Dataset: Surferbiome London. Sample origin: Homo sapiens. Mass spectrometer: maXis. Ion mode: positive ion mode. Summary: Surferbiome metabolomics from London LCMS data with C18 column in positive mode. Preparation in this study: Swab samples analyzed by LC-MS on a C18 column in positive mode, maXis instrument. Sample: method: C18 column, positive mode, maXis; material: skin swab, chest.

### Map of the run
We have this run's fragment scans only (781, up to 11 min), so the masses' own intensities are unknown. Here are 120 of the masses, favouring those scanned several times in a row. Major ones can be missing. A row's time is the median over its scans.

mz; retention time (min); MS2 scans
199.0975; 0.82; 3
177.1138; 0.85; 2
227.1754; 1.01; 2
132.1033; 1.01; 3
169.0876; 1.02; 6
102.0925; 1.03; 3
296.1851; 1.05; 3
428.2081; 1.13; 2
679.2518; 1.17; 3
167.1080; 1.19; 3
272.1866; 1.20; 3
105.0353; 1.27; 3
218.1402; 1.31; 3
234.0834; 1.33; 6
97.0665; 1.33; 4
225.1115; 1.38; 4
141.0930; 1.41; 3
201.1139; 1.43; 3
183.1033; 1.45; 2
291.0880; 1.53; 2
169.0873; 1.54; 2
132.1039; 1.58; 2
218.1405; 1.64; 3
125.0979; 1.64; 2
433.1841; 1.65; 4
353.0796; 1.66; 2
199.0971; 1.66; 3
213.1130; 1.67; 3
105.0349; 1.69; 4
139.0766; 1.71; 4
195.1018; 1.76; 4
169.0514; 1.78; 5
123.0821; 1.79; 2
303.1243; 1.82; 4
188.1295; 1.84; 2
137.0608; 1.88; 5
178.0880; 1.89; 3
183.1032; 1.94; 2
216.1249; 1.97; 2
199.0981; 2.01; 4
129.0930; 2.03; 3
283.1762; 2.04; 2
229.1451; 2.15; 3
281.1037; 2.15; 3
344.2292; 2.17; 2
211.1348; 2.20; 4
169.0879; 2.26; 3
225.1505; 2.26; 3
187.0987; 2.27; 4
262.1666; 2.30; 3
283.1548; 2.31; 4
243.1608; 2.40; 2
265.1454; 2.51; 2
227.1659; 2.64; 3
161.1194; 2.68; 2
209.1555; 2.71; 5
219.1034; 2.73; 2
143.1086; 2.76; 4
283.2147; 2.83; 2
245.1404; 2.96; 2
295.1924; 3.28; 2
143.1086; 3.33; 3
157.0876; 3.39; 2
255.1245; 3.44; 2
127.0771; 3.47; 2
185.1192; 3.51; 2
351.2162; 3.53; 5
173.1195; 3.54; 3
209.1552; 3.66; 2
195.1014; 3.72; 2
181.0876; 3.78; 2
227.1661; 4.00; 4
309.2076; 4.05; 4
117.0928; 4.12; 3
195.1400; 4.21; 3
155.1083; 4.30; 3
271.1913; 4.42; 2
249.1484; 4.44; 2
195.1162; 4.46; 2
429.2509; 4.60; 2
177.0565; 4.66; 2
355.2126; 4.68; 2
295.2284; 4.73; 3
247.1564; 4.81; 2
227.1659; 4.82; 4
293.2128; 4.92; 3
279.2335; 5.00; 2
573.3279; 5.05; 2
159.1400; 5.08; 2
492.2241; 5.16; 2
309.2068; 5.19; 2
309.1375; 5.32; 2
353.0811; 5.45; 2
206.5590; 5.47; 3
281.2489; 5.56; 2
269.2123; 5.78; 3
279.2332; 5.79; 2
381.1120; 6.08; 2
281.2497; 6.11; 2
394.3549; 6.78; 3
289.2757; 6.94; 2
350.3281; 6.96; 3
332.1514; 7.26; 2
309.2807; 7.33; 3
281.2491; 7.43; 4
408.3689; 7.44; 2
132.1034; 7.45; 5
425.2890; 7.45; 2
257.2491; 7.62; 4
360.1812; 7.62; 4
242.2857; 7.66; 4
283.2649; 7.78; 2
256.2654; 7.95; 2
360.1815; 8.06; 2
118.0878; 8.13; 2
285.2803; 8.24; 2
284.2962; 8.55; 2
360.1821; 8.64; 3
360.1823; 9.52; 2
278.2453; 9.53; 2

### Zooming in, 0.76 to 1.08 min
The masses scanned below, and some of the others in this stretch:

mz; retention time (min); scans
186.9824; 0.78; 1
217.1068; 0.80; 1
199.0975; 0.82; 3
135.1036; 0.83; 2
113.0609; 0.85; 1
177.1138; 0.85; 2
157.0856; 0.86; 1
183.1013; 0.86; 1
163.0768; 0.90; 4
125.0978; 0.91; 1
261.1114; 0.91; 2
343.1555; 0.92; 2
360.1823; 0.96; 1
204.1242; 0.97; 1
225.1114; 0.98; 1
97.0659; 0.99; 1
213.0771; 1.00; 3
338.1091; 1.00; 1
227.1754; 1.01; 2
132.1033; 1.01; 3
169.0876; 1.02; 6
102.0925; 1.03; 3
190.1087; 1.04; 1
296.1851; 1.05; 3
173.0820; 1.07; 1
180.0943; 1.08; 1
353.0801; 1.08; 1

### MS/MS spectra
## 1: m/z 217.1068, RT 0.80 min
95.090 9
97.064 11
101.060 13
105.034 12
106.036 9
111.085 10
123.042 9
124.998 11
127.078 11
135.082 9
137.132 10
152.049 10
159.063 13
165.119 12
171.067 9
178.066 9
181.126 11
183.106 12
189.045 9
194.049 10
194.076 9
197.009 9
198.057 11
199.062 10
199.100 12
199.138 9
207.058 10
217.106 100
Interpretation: Tentative composition C10H17O5+. Another ion of the same compound would help confirm this.

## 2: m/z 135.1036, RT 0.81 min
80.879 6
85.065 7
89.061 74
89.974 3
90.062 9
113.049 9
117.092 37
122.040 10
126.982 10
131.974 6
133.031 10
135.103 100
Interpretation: Losses from the precursor: H2O to 117.092, C2H6O to 89.061.

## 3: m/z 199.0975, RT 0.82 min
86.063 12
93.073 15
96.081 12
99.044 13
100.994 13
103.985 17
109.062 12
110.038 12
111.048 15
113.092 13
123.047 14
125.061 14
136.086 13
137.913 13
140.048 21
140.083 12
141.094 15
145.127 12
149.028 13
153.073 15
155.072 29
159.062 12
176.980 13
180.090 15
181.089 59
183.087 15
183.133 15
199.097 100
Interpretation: Tentative composition C10H15O4+. A better scan would help confirm this. Much of the strong signal is not assigned to this ion.

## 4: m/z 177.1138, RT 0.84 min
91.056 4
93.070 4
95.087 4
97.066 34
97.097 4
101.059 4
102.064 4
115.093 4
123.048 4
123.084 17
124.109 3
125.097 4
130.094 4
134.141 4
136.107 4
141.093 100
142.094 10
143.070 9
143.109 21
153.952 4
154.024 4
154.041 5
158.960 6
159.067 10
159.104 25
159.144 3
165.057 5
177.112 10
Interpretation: Losses from the precursor: H2O to 159.104, 2 H2O to 141.093.

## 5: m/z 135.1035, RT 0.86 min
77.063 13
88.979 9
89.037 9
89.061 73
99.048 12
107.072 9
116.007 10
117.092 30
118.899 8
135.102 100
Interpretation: Losses from the precursor: H2O to 117.092, C2H4 to 107.072, C2H6O to 89.061.

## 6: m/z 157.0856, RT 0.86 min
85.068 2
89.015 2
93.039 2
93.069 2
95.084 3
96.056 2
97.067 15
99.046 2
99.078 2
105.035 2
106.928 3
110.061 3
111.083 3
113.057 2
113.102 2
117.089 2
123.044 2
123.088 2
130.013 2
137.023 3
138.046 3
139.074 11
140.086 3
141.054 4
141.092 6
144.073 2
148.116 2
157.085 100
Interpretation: Tentative composition C8H13O3+.

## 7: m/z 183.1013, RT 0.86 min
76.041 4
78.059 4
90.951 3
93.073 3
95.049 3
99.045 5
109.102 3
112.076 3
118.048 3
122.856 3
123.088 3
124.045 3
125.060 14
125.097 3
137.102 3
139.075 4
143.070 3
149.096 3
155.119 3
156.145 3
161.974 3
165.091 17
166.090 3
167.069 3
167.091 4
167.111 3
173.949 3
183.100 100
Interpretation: Tentative composition C10H15O3+.

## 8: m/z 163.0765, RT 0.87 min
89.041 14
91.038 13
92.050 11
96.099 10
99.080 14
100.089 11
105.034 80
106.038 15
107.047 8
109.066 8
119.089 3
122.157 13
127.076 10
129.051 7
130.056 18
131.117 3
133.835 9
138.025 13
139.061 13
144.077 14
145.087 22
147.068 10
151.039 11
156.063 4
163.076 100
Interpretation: Tentative composition C10H11O2+. A better scan would help confirm this.

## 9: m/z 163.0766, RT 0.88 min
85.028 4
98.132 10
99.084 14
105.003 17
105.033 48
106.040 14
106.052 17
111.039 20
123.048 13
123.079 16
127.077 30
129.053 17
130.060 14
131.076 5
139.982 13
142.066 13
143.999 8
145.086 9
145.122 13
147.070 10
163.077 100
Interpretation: Fragments with one fitting formula: 85.028 C4H5O2+.

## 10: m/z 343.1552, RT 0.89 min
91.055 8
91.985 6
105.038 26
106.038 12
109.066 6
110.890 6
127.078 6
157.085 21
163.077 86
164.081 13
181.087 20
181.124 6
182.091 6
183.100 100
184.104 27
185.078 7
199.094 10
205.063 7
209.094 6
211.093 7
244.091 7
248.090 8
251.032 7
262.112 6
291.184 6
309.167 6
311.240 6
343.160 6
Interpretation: Tentative composition C20H23O5+. Much of the strong signal is not assigned to this ion.

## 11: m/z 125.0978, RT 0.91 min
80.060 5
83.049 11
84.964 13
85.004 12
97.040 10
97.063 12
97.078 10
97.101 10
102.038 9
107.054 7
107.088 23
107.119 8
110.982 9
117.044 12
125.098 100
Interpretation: Fragments with one fitting formula: 83.049 C5H7O+.

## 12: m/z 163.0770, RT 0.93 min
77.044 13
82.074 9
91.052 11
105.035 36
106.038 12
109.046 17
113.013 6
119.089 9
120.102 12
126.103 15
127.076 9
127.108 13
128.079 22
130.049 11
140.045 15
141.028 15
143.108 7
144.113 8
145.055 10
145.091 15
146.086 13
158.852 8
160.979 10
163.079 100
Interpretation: Losses from the precursor: 3 H2O to 109.046.

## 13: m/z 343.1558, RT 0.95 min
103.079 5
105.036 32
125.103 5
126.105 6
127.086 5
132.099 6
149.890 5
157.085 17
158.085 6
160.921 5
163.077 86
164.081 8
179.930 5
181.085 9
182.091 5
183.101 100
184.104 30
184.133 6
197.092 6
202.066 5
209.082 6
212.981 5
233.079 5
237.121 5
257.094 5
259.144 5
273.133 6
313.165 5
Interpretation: [M+H]+ of C20H22O5; a weak lead is Di(propylene glycol) dibenzoate, CC(COCC(C)OC(=O)c1ccccc1)OC(=O)c1ccccc1 or something close to it.

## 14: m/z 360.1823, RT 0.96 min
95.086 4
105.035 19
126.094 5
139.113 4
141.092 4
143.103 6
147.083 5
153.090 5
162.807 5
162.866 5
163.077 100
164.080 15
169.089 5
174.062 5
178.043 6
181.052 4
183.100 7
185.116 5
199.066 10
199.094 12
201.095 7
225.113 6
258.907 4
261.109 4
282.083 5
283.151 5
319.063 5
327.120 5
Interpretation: Ion formula C20H26NO5+; adduct and structure open. A better scan would help confirm this. Much of the strong signal is not assigned to this ion.

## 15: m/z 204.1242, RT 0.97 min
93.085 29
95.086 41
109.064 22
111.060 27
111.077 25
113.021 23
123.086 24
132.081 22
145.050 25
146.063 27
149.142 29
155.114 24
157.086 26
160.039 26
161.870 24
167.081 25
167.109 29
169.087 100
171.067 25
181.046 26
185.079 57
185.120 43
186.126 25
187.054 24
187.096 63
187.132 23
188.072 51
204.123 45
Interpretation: Tentative composition C9H18NO4+. A better scan would help confirm this. Much of the strong signal is not assigned to this ion.

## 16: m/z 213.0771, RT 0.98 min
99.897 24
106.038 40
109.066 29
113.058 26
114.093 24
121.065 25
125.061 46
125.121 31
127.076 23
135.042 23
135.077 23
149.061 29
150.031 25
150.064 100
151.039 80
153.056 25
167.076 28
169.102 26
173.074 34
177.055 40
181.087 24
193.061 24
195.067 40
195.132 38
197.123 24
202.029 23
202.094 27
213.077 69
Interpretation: Losses from the precursor: H2O to 195.067, 2 H2O to 177.055, C2H4O2 to 153.056, C3H2O3 to 127.076. Fragments with one fitting formula: 121.065 C8H9O+.

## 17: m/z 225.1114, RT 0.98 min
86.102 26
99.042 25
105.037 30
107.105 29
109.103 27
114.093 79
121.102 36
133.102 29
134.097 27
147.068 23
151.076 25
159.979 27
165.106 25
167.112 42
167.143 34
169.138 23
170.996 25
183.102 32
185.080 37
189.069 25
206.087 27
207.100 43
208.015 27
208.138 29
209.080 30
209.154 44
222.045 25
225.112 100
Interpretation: Losses from the precursor: H2O to 207.100. Fragments with one fitting formula: 134.097 C9H12N+.

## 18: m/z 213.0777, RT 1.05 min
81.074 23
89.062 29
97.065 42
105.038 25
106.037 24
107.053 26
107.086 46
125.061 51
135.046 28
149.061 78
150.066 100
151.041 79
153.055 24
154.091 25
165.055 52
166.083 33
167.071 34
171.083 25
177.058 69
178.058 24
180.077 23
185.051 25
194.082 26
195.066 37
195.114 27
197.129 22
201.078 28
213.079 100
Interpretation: Losses from the precursor: H2O to 195.066, CH2O2 to 167.071, C2H4O2 to 153.055, CH2O2 + H2O to 149.061. Fragments with one fitting formula: 153.055 C8H9O3+, 107.086 C8H11+, 97.065 C6H9O+.

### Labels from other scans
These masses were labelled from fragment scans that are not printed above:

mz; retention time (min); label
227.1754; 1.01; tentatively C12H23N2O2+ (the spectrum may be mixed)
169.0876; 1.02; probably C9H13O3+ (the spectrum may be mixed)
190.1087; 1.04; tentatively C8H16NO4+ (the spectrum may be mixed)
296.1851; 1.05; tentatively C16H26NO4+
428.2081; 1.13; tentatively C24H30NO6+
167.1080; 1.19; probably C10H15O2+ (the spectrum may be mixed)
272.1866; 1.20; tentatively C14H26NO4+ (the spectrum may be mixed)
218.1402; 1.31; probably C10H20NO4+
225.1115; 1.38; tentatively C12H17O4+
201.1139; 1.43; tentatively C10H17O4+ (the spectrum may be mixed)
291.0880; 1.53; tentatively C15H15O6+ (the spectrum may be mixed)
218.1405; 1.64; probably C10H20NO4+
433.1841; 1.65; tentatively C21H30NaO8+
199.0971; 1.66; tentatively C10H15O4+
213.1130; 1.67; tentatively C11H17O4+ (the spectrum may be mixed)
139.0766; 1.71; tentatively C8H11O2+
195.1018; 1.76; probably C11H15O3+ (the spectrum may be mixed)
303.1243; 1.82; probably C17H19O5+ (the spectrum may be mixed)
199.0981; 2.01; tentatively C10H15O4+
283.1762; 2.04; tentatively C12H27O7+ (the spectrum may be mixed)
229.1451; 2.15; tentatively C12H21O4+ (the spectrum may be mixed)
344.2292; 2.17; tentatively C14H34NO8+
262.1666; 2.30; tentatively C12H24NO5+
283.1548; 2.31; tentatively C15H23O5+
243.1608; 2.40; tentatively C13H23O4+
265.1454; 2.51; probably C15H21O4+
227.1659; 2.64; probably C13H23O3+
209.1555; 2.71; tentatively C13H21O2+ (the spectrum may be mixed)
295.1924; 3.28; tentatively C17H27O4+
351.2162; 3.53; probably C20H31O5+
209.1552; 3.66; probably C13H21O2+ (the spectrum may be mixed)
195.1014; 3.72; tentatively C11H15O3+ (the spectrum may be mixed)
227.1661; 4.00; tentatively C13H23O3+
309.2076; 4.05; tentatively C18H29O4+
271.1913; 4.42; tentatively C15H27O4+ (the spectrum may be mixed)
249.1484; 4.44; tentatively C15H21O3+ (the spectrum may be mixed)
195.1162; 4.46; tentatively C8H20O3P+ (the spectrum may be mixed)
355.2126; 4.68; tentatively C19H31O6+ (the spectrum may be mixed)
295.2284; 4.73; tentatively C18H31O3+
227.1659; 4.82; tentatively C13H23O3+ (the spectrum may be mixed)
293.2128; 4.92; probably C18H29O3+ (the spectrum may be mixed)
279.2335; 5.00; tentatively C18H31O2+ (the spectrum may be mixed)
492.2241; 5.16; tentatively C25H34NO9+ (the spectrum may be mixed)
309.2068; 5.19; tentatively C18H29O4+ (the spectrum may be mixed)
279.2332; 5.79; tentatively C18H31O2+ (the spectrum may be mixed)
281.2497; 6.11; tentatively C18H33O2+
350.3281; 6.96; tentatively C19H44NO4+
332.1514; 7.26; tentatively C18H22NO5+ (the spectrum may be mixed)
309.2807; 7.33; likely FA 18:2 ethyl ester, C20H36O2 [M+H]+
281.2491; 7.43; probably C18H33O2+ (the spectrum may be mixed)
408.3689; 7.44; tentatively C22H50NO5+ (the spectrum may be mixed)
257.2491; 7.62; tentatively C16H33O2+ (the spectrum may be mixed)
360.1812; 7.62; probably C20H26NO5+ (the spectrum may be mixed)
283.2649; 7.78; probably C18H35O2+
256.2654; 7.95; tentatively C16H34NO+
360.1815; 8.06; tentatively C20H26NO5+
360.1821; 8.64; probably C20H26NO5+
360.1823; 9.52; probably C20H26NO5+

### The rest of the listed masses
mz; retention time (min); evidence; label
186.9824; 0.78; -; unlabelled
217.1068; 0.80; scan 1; tentatively C10H17O5+
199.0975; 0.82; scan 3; tentatively C10H15O4+ (the spectrum may be mixed)
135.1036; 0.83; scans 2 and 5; unlabelled
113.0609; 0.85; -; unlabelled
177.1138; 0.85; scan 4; unlabelled
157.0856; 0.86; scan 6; tentatively C8H13O3+
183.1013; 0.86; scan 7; tentatively C10H15O3+
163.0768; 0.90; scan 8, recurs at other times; tentatively C10H11O2+ (perhaps background, or a peak's tail)
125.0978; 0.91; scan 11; unlabelled
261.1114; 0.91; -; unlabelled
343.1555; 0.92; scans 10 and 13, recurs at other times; tentatively Di(propylene glycol) dibenzoate or an isomer, C20H22O5 [M+H]+, usually a lab contaminant (perhaps background, or a peak's tail)
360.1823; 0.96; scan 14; probably C20H26NO5+ (the spectrum may be mixed)
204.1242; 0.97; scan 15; tentatively C9H18NO4+ (the spectrum may be mixed)
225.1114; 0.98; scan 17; unlabelled
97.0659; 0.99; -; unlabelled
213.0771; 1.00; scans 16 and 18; unlabelled
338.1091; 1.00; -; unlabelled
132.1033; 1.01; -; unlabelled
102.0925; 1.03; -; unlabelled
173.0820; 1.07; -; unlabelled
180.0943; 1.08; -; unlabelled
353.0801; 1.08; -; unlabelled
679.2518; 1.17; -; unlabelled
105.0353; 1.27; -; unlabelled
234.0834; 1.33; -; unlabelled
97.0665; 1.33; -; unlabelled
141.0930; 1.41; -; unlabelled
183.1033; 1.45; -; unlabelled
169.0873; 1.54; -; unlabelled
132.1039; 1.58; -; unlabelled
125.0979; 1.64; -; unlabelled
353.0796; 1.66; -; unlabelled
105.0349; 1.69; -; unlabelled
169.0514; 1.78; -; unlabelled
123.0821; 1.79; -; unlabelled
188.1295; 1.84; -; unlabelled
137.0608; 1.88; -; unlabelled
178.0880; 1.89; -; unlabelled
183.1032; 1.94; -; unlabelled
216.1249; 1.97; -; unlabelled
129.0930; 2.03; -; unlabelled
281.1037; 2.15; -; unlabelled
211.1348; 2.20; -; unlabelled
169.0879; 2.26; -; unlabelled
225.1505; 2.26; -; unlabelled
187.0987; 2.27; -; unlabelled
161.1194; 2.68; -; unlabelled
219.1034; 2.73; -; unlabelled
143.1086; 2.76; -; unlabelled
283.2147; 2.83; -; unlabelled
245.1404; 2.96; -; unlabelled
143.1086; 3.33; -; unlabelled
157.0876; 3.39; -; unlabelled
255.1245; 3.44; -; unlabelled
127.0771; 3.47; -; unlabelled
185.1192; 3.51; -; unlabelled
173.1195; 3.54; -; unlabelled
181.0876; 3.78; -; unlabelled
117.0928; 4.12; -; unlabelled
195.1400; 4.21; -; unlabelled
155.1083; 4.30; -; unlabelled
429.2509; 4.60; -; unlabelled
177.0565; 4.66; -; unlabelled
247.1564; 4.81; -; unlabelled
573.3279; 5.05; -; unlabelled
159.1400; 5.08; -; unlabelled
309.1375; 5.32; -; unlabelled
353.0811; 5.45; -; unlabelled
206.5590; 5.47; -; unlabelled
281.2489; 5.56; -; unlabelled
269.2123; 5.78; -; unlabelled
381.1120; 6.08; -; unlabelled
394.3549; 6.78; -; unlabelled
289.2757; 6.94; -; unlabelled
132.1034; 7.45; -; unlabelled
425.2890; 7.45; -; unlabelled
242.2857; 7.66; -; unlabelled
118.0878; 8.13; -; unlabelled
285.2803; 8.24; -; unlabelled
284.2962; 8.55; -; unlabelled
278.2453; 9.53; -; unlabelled